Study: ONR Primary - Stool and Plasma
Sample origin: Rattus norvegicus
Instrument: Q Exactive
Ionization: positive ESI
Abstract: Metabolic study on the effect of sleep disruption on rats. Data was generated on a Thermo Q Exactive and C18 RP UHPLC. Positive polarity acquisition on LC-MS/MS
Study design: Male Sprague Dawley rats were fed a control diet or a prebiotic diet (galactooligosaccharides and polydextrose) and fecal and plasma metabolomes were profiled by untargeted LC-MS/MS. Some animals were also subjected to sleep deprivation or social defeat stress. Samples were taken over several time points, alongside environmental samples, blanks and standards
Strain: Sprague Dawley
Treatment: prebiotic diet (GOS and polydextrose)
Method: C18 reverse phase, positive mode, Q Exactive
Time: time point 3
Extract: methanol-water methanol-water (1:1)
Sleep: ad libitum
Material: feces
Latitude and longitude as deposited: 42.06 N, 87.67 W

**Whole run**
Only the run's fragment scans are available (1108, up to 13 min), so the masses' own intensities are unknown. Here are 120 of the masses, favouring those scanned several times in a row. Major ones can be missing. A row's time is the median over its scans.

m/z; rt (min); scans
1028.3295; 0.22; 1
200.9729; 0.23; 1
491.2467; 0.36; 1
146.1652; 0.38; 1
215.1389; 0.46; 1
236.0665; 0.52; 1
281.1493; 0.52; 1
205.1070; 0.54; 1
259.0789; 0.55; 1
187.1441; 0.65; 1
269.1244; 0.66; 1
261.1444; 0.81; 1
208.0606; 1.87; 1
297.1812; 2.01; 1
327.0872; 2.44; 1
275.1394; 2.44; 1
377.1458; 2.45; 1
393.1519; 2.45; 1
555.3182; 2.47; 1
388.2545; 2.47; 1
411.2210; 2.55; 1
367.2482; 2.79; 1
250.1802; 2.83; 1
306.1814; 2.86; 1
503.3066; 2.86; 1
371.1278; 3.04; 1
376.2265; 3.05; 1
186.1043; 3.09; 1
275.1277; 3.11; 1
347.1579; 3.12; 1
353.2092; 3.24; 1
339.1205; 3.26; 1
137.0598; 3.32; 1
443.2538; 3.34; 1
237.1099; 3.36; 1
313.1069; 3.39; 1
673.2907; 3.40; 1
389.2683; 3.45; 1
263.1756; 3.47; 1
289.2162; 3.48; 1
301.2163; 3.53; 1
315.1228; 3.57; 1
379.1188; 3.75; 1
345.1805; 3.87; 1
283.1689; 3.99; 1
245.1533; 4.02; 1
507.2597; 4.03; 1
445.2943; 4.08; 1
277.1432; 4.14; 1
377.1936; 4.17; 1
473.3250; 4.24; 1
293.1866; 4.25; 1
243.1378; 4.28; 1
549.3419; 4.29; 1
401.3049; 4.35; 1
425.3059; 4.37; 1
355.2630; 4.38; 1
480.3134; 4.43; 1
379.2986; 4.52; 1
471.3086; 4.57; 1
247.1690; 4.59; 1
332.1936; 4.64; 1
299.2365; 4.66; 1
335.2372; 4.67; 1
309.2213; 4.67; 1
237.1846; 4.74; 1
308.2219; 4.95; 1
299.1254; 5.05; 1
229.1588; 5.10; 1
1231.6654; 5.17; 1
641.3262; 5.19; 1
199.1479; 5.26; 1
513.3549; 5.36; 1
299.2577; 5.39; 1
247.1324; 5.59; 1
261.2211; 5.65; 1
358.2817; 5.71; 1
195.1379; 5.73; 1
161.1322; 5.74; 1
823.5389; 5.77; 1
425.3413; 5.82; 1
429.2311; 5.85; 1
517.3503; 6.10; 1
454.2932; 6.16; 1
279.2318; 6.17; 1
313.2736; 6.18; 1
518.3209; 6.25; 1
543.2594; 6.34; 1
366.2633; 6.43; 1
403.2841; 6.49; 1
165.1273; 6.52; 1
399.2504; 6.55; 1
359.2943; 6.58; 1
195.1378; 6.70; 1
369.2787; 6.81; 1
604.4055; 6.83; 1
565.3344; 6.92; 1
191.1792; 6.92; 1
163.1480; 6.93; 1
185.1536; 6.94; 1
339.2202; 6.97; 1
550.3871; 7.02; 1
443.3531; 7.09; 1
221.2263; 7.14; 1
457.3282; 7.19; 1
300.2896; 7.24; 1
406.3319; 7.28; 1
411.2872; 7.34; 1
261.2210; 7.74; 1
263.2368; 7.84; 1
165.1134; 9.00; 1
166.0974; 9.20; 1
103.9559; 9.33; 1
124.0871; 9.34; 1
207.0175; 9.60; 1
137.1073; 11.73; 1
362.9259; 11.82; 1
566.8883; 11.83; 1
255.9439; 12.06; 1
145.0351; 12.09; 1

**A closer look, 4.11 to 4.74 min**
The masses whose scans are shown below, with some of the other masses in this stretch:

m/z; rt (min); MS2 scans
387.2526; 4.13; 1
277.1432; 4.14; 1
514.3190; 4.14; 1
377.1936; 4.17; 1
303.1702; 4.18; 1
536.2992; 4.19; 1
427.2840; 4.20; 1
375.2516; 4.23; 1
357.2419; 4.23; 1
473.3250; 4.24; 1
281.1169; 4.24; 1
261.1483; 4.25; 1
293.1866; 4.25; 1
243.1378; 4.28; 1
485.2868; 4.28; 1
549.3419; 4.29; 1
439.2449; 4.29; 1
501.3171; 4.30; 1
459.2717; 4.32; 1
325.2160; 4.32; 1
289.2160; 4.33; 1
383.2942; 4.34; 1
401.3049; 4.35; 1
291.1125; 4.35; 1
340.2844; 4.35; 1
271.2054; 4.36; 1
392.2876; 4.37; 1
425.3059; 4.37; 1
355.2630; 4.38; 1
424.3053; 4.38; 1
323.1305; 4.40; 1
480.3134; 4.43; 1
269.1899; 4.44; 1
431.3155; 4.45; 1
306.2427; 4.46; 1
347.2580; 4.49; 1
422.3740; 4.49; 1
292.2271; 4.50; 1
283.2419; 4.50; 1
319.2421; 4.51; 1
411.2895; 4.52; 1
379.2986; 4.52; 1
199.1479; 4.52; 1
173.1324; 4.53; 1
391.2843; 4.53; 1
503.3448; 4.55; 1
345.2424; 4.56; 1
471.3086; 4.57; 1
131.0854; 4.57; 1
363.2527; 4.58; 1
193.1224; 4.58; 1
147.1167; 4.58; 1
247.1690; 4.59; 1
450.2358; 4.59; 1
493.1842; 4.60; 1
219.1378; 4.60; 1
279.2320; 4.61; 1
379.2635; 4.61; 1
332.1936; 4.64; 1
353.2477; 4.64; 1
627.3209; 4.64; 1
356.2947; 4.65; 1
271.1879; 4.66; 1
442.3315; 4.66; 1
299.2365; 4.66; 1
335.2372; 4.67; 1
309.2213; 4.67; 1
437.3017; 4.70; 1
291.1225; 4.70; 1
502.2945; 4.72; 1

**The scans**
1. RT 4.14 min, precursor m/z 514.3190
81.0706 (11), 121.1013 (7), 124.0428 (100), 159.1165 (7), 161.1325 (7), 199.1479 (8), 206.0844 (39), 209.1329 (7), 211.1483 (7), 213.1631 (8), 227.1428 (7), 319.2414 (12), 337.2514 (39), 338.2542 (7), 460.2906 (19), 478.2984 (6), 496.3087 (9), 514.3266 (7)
[M+H]+ of C27H47NO6S; a weak lead is CC(CCC(=O)NCCS(C)(=O)=O)C1CCC2C3C(O)CC4CC(O)CCC4(C)C3CC(O)C12C or something close to it. Class: Steroids and steroid derivatives.
Annotated peaks: 81.0706 C6H9+; 121.1013 C9H13+; 124.0428 C3H10NO2S+; 159.1165 C12H15+; 161.1325 C12H17+; 199.1479 C15H19+; 206.0844 C8H16NO3S+; 209.1329 C16H17+; 211.1483 C16H19+; 213.1631 C16H21+; 227.1428 C16H19O+; 319.2414 C24H31+; 478.2984 C27H44NO4S+; 496.3087 C27H46NO5S+
Possible structures for C27H47NO6S [M+H]+ (probability): CC(CCC(=O)NCCS(C)(=O)=O)C1CCC2C3C(O)CC4CC(O)CCC4(C)C3CC(O)C12C (25%); CC(CCC(=O)NCCS(C)(=O)=O)C1CCC2C3C(O)C(O)C4CC(O)CCC4(C)C3CCC12C (in silico) (6%); not listed (69%)

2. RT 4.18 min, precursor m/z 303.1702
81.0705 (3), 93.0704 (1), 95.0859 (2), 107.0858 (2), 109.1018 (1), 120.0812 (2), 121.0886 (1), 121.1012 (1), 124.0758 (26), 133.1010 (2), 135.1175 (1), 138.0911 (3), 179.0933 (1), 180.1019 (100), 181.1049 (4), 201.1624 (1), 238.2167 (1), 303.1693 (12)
Ion formula probably C17H23N2O3+.
Annotated peaks: 124.0758 C7H10NO+; 180.1019 C10H14NO2+; 303.1693 C17H23N2O3+ (precursor)

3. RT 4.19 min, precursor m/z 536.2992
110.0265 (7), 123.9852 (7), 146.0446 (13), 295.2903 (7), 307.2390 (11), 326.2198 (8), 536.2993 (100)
Appears at about the same time as scan 1, and the two masses fit one molecule, C27H47NO6S, as [M+H]+ there and [M+Na]+ here. The ion is then C27H47NNaO6S+.
Annotated peaks: 110.0265 C2H8NO2S+; 146.0446 C5H8NO4+; 536.2993 C27H47NNaO6S+ (precursor)

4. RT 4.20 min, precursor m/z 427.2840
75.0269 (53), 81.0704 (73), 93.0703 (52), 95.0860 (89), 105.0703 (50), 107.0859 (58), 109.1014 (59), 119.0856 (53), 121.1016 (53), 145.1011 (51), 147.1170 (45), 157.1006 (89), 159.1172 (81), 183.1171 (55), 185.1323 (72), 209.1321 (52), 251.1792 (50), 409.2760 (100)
The ion is C27H39O4+.
Annotated peaks: 81.0704 C6H9+; 93.0703 C7H9+; 95.0860 C7H11+; 105.0703 C8H9+; 107.0859 C8H11+; 109.1014 C8H13+; 119.0856 C9H11+; 121.1016 C9H13+; 145.1011 C11H13+; 147.1170 C11H15+; 157.1006 C12H13+; 159.1172 C12H15+; 183.1171 C14H15+; 185.1323 C14H17+; 209.1321 C16H17+; 251.1792 C19H23+

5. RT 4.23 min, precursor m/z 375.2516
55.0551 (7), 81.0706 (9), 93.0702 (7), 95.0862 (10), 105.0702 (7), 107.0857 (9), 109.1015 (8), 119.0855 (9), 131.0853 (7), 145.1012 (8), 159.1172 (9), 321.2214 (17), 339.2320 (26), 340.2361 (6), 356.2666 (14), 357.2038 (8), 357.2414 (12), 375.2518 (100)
Ion C23H35O4+, likely [M+H]+ of C23H34O4; structure open.
Annotated peaks: 55.0551 C4H7+; 81.0706 C6H9+; 93.0702 C7H9+; 95.0862 C7H11+; 105.0702 C8H9+; 107.0857 C8H11+; 109.1015 C8H13+; 119.0855 C9H11+; 131.0853 C10H11+; 145.1012 C11H13+; 159.1172 C12H15+; 321.2214 C23H29O+; 339.2320 C23H31O2+; 375.2518 C23H35O4+ (precursor)
Possible structures for C23H34O4 [M+H]+ (probability): Rostafuroxin, CC12CCC(O)CC1CCC1C2CCC2(C)C(O)(c3ccoc3)CCC12O (18%); Digitoxigenin, CC12CCC(O)CC1CCC1C2CCC2(C)C(C3=CC(=O)OC3)CCC12O (17%); CC12CCC(O)CC1CCC1(O)C2CCC2(C)C(C3=CC(=O)OC3)CCC21 (3%); not listed (62%)

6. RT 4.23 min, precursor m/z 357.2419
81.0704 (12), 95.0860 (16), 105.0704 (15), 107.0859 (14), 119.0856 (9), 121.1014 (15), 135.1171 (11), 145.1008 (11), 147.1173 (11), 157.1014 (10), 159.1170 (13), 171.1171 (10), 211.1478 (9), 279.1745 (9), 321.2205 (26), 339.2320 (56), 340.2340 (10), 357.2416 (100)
Elutes with scan 5, and the two masses fit one molecule, C23H34O4, as [M+H]+ there and [M+H-H2O]+ here. The ion is then C23H33O3+.
Annotated peaks: 81.0704 C6H9+; 95.0860 C7H11+; 105.0704 C8H9+; 107.0859 C8H11+; 119.0856 C9H11+; 121.1014 C9H13+; 135.1171 C10H15+; 145.1008 C11H13+; 147.1173 C11H15+; 157.1014 C12H13+; 159.1170 C12H15+; 171.1171 C13H15+; 211.1478 C16H19+; 279.1745 C20H23O+; 339.2320 C23H31O2+; 357.2416 C23H33O3+ (precursor)

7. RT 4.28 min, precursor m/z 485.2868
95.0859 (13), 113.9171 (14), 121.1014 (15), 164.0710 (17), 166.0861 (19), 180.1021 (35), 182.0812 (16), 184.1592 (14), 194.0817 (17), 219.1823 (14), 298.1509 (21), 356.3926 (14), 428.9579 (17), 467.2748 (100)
Ion formula probably C27H42NaO6+. This scan alone may not settle the call.

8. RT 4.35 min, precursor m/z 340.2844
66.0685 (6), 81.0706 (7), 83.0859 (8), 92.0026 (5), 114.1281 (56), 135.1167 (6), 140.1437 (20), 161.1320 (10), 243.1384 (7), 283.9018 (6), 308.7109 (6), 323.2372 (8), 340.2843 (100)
Ion C20H38NO3+, likely [M+H]+ of C20H37NO3; structure open.
Annotated peaks: 81.0706 C6H9+; 83.0859 C6H11+; 114.1281 C7H16N+; 135.1167 C10H15+; 140.1437 C9H18N+; 161.1320 C12H17+; 340.2843 C20H38NO3+ (precursor)
Possible structures for C20H37NO3 [M+H]+ (probability): Rociverine, CCN(CC)CC(C)OC(=O)C1CCCCC1(O)C1CCCCC1 (32%); not listed (68%)

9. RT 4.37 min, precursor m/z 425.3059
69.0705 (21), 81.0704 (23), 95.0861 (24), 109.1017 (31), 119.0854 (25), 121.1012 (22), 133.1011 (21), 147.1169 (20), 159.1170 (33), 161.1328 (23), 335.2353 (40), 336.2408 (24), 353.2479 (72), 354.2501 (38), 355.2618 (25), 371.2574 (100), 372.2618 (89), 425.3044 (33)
The ion is C28H41O3+. This scan alone may not settle the call.
Annotated peaks: 69.0705 C5H9+; 81.0704 C6H9+; 95.0861 C7H11+; 109.1017 C8H13+; 119.0854 C9H11+; 121.1012 C9H13+; 133.1011 C10H13+; 147.1169 C11H15+; 159.1170 C12H15+; 161.1328 C12H17+; 353.2479 C24H33O2+; 371.2574 C24H35O3+; 425.3044 C28H41O3+ (precursor)

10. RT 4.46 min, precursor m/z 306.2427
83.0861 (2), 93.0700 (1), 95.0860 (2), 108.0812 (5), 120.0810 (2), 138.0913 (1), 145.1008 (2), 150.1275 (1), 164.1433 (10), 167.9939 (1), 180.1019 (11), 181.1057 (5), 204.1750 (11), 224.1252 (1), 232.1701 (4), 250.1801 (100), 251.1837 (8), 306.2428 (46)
The ion is C19H32NO2+.
Annotated peaks: 108.0812 C7H10N+; 164.1433 C11H18N+; 180.1019 C10H14NO2+; 204.1750 C14H22N+; 250.1801 C15H24NO2+; 306.2428 C19H32NO2+ (precursor)

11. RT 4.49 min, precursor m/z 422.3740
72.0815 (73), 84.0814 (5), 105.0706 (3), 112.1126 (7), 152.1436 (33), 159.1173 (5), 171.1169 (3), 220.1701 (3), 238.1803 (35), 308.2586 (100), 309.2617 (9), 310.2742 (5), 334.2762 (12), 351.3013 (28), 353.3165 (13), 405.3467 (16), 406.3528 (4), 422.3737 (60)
Ion formula probably C25H48N3O2+.
Annotated peaks: 72.0815 C4H10N+; 84.0814 C5H10N+; 112.1126 C7H14N+; 152.1436 C10H18N+; 159.1173 C12H15+; 238.1803 C14H24NO2+; 308.2586 C19H34NO2+; 310.2742 C19H36NO2+; 351.3013 C21H39N2O2+; 353.3165 C21H41N2O2+; 405.3467 C25H45N2O2+; 422.3737 C25H48N3O2+ (precursor)

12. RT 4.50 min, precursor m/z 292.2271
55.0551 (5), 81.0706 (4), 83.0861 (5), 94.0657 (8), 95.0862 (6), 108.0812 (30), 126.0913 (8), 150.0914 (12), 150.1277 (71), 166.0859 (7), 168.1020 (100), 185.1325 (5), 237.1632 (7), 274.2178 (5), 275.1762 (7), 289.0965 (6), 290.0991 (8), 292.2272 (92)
The ion is C18H30NO2+.
Annotated peaks: 55.0551 C4H7+; 81.0706 C6H9+; 83.0861 C6H11+; 94.0657 C6H8N+; 95.0862 C7H11+; 108.0812 C7H10N+; 126.0913 C7H12NO+; 150.0914 C9H12NO+; 150.1277 C10H16N+; 166.0859 C9H12NO2+; 168.1020 C9H14NO2+; 274.2178 C18H28NO+; 292.2272 C18H30NO2+ (precursor)

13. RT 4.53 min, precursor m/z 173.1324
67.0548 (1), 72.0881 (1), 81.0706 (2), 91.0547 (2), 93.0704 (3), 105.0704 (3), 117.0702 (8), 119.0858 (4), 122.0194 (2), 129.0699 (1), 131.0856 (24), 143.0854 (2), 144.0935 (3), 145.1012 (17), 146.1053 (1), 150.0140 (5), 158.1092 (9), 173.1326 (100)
The ion is C13H17+.
Annotated peaks: 67.0548 C5H7+; 81.0706 C6H9+; 91.0547 C7H7+; 93.0704 C7H9+; 105.0704 C8H9+; 117.0702 C9H9+; 119.0858 C9H11+; 129.0699 C10H9+; 131.0856 C10H11+; 143.0854 C11H11+; 144.0935 C11H12+•; 145.1012 C11H13+; 158.1092 C12H14+•; 173.1326 C13H17+ (precursor)

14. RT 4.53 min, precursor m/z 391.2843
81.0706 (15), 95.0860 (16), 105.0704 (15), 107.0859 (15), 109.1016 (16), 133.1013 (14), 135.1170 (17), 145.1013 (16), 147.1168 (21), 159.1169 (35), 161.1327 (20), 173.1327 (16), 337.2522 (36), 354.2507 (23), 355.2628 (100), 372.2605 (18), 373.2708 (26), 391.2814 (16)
The ion is C24H39O4+. Class: Steroids and steroid derivatives.
Annotated peaks: 81.0706 C6H9+; 95.0860 C7H11+; 105.0704 C8H9+; 107.0859 C8H11+; 109.1016 C8H13+; 133.1013 C10H13+; 135.1170 C10H15+; 145.1013 C11H13+; 147.1168 C11H15+; 159.1169 C12H15+; 161.1327 C12H17+; 173.1327 C13H17+; 337.2522 C24H33O+; 355.2628 C24H35O2+; 391.2814 C24H39O4+ (precursor)

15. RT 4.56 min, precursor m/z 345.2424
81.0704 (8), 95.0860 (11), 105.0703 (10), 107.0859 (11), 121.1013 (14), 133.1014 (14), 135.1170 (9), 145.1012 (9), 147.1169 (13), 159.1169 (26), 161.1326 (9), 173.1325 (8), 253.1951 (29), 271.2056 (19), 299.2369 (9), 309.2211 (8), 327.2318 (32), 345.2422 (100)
Level 3: related to the [M+H]+ ion of 9-acetyl-17-hydroxy-10,14-dimethyl-20-oxahexacyclo[11.9.0.0<2,10>.0<4,9>.0<14, 19>.0<19,21>]docosane, CC(=O)C12CCCCC1CC1C3CC4OC45CC(O)CCC5(C)C3CCC12C, with -C3H6 (-42.0470 Da). Likely C22H32O3, observed as [M+H]+. The link is tentative.
Annotated peaks: 81.0704 C6H9+; 95.0860 C7H11+; 105.0703 C8H9+; 107.0859 C8H11+; 121.1013 C9H13+; 133.1014 C10H13+; 135.1170 C10H15+; 145.1012 C11H13+; 147.1169 C11H15+; 159.1169 C12H15+; 161.1326 C12H17+; 173.1325 C13H17+; 309.2211 C22H29O+; 327.2318 C22H31O2+; 345.2422 C22H33O3+ (precursor)

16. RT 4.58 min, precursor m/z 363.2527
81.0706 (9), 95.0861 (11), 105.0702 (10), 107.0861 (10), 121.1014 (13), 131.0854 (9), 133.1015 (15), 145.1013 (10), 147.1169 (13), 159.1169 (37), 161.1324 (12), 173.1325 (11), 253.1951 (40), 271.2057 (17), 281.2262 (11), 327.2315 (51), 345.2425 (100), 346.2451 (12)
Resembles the [M+H-2H2O]+ spectrum of Varanic acid (CC(CCC(O)C(C)C(=O)O)C1CCC2C3C(O)CC4CC(O)CCC4(C)C3CC(O)C12C, m/z 431.3156); the precursor differs by -C5H8. That gives C22H35O4+. The formula is firmer than the structure.
Annotated peaks: 81.0706 C6H9+; 105.0702 C8H9+; 107.0861 C8H11+; 121.1014 C9H13+; 131.0854 C10H11+; 133.1015 C10H13+; 145.1013 C11H13+; 147.1169 C11H15+; 159.1169 C12H15+; 161.1324 C12H17+; 173.1325 C13H17+; 253.1951 C19H25+; 271.2057 C19H27O+; 281.2262 C21H29+; 327.2315 C22H31O2+; 345.2425 C22H33O3+

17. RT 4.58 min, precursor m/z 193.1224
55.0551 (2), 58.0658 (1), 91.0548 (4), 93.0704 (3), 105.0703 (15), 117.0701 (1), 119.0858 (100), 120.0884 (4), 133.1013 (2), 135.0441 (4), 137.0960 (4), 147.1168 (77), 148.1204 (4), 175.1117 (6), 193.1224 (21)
Ion C12H17O2+, likely [M+H]+ of C12H16O2; structure open.
Annotated peaks: 105.0703 C8H9+; 119.0858 C9H11+; 147.1168 C11H15+; 175.1117 C12H15O+; 193.1224 C12H17O2+ (precursor)

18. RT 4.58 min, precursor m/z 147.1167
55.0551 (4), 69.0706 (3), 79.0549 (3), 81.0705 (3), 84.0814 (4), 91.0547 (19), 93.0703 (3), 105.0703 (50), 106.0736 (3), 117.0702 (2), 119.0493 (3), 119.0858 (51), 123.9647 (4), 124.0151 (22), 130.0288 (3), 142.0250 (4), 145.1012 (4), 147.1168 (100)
The ion is C11H15+.
Annotated peaks: 55.0551 C4H7+; 69.0706 C5H9+; 79.0549 C6H7+; 81.0705 C6H9+; 91.0547 C7H7+; 93.0703 C7H9+; 105.0703 C8H9+; 117.0702 C9H9+; 119.0858 C9H11+; 147.1168 C11H15+ (precursor)

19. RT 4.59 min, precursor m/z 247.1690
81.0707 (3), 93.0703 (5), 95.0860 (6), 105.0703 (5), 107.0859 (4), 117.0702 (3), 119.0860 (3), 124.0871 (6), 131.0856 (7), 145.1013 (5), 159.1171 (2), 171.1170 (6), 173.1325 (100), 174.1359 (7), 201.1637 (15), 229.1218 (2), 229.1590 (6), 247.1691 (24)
The ion is C16H23O2+.
Annotated peaks: 93.0703 C7H9+; 95.0860 C7H11+; 105.0703 C8H9+; 107.0859 C8H11+; 131.0856 C10H11+; 145.1013 C11H13+; 171.1170 C13H15+; 173.1325 C13H17+; 201.1637 C15H21+; 229.1590 C16H21O+; 247.1691 C16H23O2+ (precursor)

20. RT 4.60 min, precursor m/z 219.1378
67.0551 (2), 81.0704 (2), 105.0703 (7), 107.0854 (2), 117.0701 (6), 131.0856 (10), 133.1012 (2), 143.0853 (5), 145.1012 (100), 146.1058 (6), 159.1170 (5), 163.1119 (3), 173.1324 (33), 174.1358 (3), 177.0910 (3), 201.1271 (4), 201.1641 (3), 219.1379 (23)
The ion is C14H19O2+.
Annotated peaks: 105.0703 C8H9+; 117.0701 C9H9+; 131.0856 C10H11+; 143.0853 C11H11+; 145.1012 C11H13+; 159.1170 C12H15+; 173.1324 C13H17+; 201.1271 C14H17O+; 219.1379 C14H19O2+ (precursor)

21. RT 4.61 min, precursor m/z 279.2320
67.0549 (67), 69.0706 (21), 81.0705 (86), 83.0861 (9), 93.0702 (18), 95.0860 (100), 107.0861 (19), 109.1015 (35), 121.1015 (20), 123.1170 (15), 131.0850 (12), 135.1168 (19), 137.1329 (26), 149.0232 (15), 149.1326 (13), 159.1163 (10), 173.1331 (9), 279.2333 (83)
The ion is C18H31O2+.
Annotated peaks: 67.0549 C5H7+; 69.0706 C5H9+; 81.0705 C6H9+; 83.0861 C6H11+; 93.0702 C7H9+; 95.0860 C7H11+; 107.0861 C8H11+; 109.1015 C8H13+; 121.1015 C9H13+; 123.1170 C9H15+; 131.0850 C10H11+; 135.1168 C10H15+; 137.1329 C10H17+; 149.1326 C11H17+; 279.2333 C18H31O2+ (precursor)

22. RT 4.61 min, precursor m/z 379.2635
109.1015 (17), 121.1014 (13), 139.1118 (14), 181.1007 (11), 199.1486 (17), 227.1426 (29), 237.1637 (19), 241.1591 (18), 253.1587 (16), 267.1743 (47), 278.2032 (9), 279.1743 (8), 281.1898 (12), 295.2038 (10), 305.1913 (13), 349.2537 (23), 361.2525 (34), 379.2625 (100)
Formula only (level 4): ion C26H35O2+; adduct uncertain.
Annotated peaks: 109.1015 C8H13+; 121.1014 C9H13+; 139.1118 C9H15O+; 181.1007 C14H13+; 199.1486 C15H19+; 227.1426 C16H19O+; 237.1637 C18H21+; 241.1591 C17H21O+; 253.1587 C18H21O+; 267.1743 C19H23O+; 278.2032 C21H26+•; 279.1743 C20H23O+; 281.1898 C20H25O+; 305.1913 C22H25O+; 349.2537 C25H33O+; 361.2525 C26H33O+; 379.2625 C26H35O2+ (precursor)

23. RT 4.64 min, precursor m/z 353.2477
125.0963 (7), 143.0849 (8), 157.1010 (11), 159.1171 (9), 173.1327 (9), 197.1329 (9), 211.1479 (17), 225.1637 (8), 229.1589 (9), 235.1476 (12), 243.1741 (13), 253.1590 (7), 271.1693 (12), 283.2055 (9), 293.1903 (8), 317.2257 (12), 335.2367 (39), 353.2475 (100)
The ion is C24H33O2+.
Annotated peaks: 125.0963 C8H13O+; 143.0849 C11H11+; 157.1010 C12H13+; 159.1171 C12H15+; 173.1327 C13H17+; 197.1329 C15H17+; 211.1479 C16H19+; 225.1637 C17H21+; 229.1589 C16H21O+; 235.1476 C18H19+; 243.1741 C17H23O+; 253.1590 C18H21O+; 271.1693 C18H23O2+; 283.2055 C20H27O+; 293.1903 C21H25O+; 317.2257 C24H29+; 335.2367 C24H31O+; 353.2475 C24H33O2+ (precursor)

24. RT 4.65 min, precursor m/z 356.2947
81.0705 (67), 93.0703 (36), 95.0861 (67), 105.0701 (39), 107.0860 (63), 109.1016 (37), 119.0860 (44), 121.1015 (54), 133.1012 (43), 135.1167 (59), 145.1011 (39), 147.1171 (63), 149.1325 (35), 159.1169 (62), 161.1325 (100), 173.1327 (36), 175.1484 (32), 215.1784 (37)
Ion C24H38NO+, likely [M+H-2H2O]+ of C24H41NO3; structure open.
Annotated peaks: 81.0705 C6H9+; 93.0703 C7H9+; 95.0861 C7H11+; 105.0701 C8H9+; 107.0860 C8H11+; 109.1016 C8H13+; 119.0860 C9H11+; 121.1015 C9H13+; 133.1012 C10H13+; 135.1167 C10H15+; 145.1011 C11H13+; 147.1171 C11H15+; 149.1325 C11H17+; 159.1169 C12H15+; 161.1325 C12H17+; 173.1327 C13H17+; 175.1484 C13H19+
Possible structures (probability): CC(CCC(N)=O)C1CCC2C3CC(O)C4CC(O)CCC4(C)C3CCC12C as [M+H-2H2O]+ (in silico) (8%); CC(CCC(N)=O)C1CCC2C3C(O)CC4CC(O)CCC4(C)C3CCC12C as [M+H-2H2O]+ (4%); CC(CCC(N)=O)C1CCC2C3CC=C4CC(O)CCC4(C)C3CCC12C as [M+H-H2O]+ (3%); not listed (85%)

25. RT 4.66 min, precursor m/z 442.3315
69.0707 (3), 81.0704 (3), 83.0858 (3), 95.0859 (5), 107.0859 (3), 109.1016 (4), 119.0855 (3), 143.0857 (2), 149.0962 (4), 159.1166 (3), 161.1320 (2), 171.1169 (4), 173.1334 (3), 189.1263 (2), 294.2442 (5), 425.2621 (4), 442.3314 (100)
The ion is C28H44NO3+.
Annotated peaks: 69.0707 C5H9+; 81.0704 C6H9+; 83.0858 C6H11+; 95.0859 C7H11+; 107.0859 C8H11+; 109.1016 C8H13+; 119.0855 C9H11+; 143.0857 C11H11+; 149.0962 C10H13O+; 159.1166 C12H15+; 161.1320 C12H17+; 171.1169 C13H15+; 173.1334 C13H17+; 294.2442 C18H32NO2+; 442.3314 C28H44NO3+ (precursor)

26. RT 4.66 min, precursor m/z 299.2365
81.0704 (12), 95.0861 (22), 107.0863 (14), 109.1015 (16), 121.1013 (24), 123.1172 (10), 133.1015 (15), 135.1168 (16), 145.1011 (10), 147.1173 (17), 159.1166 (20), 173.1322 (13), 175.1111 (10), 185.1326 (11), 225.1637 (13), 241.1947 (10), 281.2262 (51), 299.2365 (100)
The ion is C21H31O+. Class: Steroids and steroid derivatives.
Annotated peaks: 81.0704 C6H9+; 95.0861 C7H11+; 107.0863 C8H11+; 109.1015 C8H13+; 121.1013 C9H13+; 123.1172 C9H15+; 133.1015 C10H13+; 135.1168 C10H15+; 145.1011 C11H13+; 147.1173 C11H15+; 159.1166 C12H15+; 173.1322 C13H17+; 175.1111 C12H15O+; 185.1326 C14H17+; 225.1637 C17H21+; 241.1947 C18H25+; 281.2262 C21H29+; 299.2365 C21H31O+ (precursor)
Possible structures for C21H32O2 [M+H-H2O]+ (probability): 5beta-pregnan-3,20-dione, CC(=O)C1CCC2C3CCC4CC(=O)CCC4(C)C3CCC12C (15%); C=C1CCC2C3CCC4CC(C)(O)CCC4(C=O)C3CCC12C (4%); not listed (81%)

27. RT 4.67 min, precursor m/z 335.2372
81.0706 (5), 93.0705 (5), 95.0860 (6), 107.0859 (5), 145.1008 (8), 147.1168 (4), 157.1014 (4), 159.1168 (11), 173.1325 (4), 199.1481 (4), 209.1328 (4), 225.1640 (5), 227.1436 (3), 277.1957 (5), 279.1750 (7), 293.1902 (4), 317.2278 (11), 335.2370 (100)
The ion is C24H31O+.
Annotated peaks: 81.0706 C6H9+; 93.0705 C7H9+; 95.0860 C7H11+; 107.0859 C8H11+; 145.1008 C11H13+; 147.1168 C11H15+; 157.1014 C12H13+; 159.1168 C12H15+; 173.1325 C13H17+; 199.1481 C15H19+; 209.1328 C16H17+; 225.1640 C17H21+; 227.1436 C16H19O+; 277.1957 C21H25+; 279.1750 C20H23O+; 293.1902 C21H25O+; 317.2278 C24H29+; 335.2370 C24H31O+ (precursor)
Possible structures for C24H34O3 [M+H-2H2O]+ (probability): 3-Oxo-5beta-chola-7,11-dien-24-oic Acid, CC(CCC(=O)O)C1CCC2C3=CCC4CC(=O)CCC4(C)C3C=CC21C (8%); CC12CCC(O)C=C1C1CC1C1C2CCC2(C)C1C1CC1C21CCC(O)O1 (4%); CC12CCC(O)CC1=CC(O)C1C2CCC2(C)C(C3=CCCC3)C(=O)CC12 (4%); not listed (84%)

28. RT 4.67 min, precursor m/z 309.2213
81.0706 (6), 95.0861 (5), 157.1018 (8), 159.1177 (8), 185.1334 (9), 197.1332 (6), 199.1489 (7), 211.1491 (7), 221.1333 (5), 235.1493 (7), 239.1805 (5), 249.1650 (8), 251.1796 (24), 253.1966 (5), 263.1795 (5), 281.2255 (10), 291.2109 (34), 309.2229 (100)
The ion is C22H29O+.
Annotated peaks: 81.0706 C6H9+; 95.0861 C7H11+; 157.1018 C12H13+; 159.1177 C12H15+; 185.1334 C14H17+; 197.1332 C15H17+; 199.1489 C15H19+; 211.1491 C16H19+; 221.1333 C17H17+; 235.1493 C18H19+; 239.1805 C18H23+; 249.1650 C19H21+; 251.1796 C19H23+; 263.1795 C20H23+; 291.2109 C22H27+; 309.2229 C22H29O+ (precursor)

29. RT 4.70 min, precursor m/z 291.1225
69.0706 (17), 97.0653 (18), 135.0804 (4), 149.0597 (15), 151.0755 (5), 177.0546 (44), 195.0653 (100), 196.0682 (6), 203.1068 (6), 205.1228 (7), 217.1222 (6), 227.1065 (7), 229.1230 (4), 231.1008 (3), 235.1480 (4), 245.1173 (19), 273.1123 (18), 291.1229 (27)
Ion C16H19O5+, likely [M+H]+ of C16H18O5; structure open.
Annotated peaks: 69.0706 C5H9+; 97.0653 C6H9O+; 149.0597 C9H9O2+; 151.0755 C9H11O2+; 177.0546 C10H9O3+; 195.0653 C10H11O4+; 203.1068 C13H15O2+; 205.1228 C13H17O2+; 217.1222 C14H17O2+; 227.1065 C15H15O2+; 245.1173 C15H17O3+; 273.1123 C16H17O4+; 291.1229 C16H19O5+ (precursor)

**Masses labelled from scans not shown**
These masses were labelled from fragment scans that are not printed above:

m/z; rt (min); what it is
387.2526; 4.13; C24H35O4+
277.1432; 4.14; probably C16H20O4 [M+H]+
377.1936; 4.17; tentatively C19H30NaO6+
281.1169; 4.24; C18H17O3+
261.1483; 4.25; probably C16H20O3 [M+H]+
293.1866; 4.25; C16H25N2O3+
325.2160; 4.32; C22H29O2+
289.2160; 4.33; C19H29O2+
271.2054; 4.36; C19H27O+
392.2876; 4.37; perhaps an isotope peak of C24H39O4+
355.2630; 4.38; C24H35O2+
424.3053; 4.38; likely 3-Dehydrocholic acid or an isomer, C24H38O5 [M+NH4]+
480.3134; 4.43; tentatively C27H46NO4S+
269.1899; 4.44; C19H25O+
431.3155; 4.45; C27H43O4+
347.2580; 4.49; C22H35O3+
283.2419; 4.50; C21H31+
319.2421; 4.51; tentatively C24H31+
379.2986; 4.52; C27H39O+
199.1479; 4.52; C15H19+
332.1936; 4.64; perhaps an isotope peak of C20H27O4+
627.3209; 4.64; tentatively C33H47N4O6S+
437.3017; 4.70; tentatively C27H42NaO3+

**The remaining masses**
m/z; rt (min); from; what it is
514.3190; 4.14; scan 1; tentatively CC(CCC(=O)NCCS(C)(=O)=O)C1CCC2C3C(O)CC4CC(O)CCC4(C)C3CC(O)C12C or an isomer, C27H47NO6S [M+H]+
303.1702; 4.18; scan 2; tentatively C17H23N2O3+
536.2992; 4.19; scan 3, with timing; probably [M+Na]+ of the molecule that gives 514.3190 (C27H47NO6S)
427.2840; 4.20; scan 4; C27H39O4+
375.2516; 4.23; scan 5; probably C23H34O4 [M+H]+
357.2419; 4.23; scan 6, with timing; probably [M+H-H2O]+ of the molecule that gives 375.2516 (C23H34O4)
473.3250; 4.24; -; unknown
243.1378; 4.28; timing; probably [M+H-H2O]+ of the molecule that gives 261.1483 (C16H20O3)
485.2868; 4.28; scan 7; tentatively C27H42NaO6+
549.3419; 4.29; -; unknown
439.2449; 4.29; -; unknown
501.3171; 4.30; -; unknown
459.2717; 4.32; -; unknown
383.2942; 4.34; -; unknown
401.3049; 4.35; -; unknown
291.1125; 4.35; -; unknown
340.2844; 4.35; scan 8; probably C20H37NO3 [M+H]+
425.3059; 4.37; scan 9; probably C28H41O3+
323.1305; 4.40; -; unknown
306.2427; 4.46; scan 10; C19H32NO2+
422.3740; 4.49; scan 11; tentatively C25H48N3O2+
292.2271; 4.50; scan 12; C18H30NO2+
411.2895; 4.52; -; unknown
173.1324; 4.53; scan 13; C13H17+
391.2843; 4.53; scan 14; C24H39O4+
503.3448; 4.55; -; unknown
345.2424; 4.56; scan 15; probably C22H32O3 [M+H]+
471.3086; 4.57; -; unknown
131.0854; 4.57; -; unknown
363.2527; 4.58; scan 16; C22H35O4+
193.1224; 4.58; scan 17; probably C12H16O2 [M+H]+
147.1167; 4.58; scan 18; C11H15+
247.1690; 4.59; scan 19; C16H23O2+
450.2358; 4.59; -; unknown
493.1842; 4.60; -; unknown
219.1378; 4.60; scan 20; C14H19O2+
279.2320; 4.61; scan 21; C18H31O2+
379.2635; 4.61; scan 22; C26H35O2+
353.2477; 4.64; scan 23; C24H33O2+
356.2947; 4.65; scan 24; probably C24H41NO3 [M+H-2H2O]+
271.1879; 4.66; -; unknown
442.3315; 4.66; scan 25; C28H44NO3+
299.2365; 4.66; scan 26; C21H31O+
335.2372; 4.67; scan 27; C24H31O+
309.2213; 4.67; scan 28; C22H29O+
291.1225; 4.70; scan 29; probably C16H18O5 [M+H]+
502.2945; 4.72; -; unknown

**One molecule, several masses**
- At 4.14 min, 2 masses probably come from one molecule, tentatively CC(CCC(=O)NCCS(C)(=O)=O)C1CCC2C3C(O)CC4CC(O)CCC4(C)C3CC(O)C12C or an isomer (C27H47NO6S): 514.3190 [M+H]+ and 536.2992 [M+Na]+.
- At 4.23 min, 2 masses probably come from one molecule, C23H34O4: 375.2516 [M+H]+ and 357.2419 [M+H-H2O]+.
- At 4.25 min, 2 masses probably come from one molecule, C16H20O3: 261.1483 [M+H]+ and 243.1378 [M+H-H2O]+.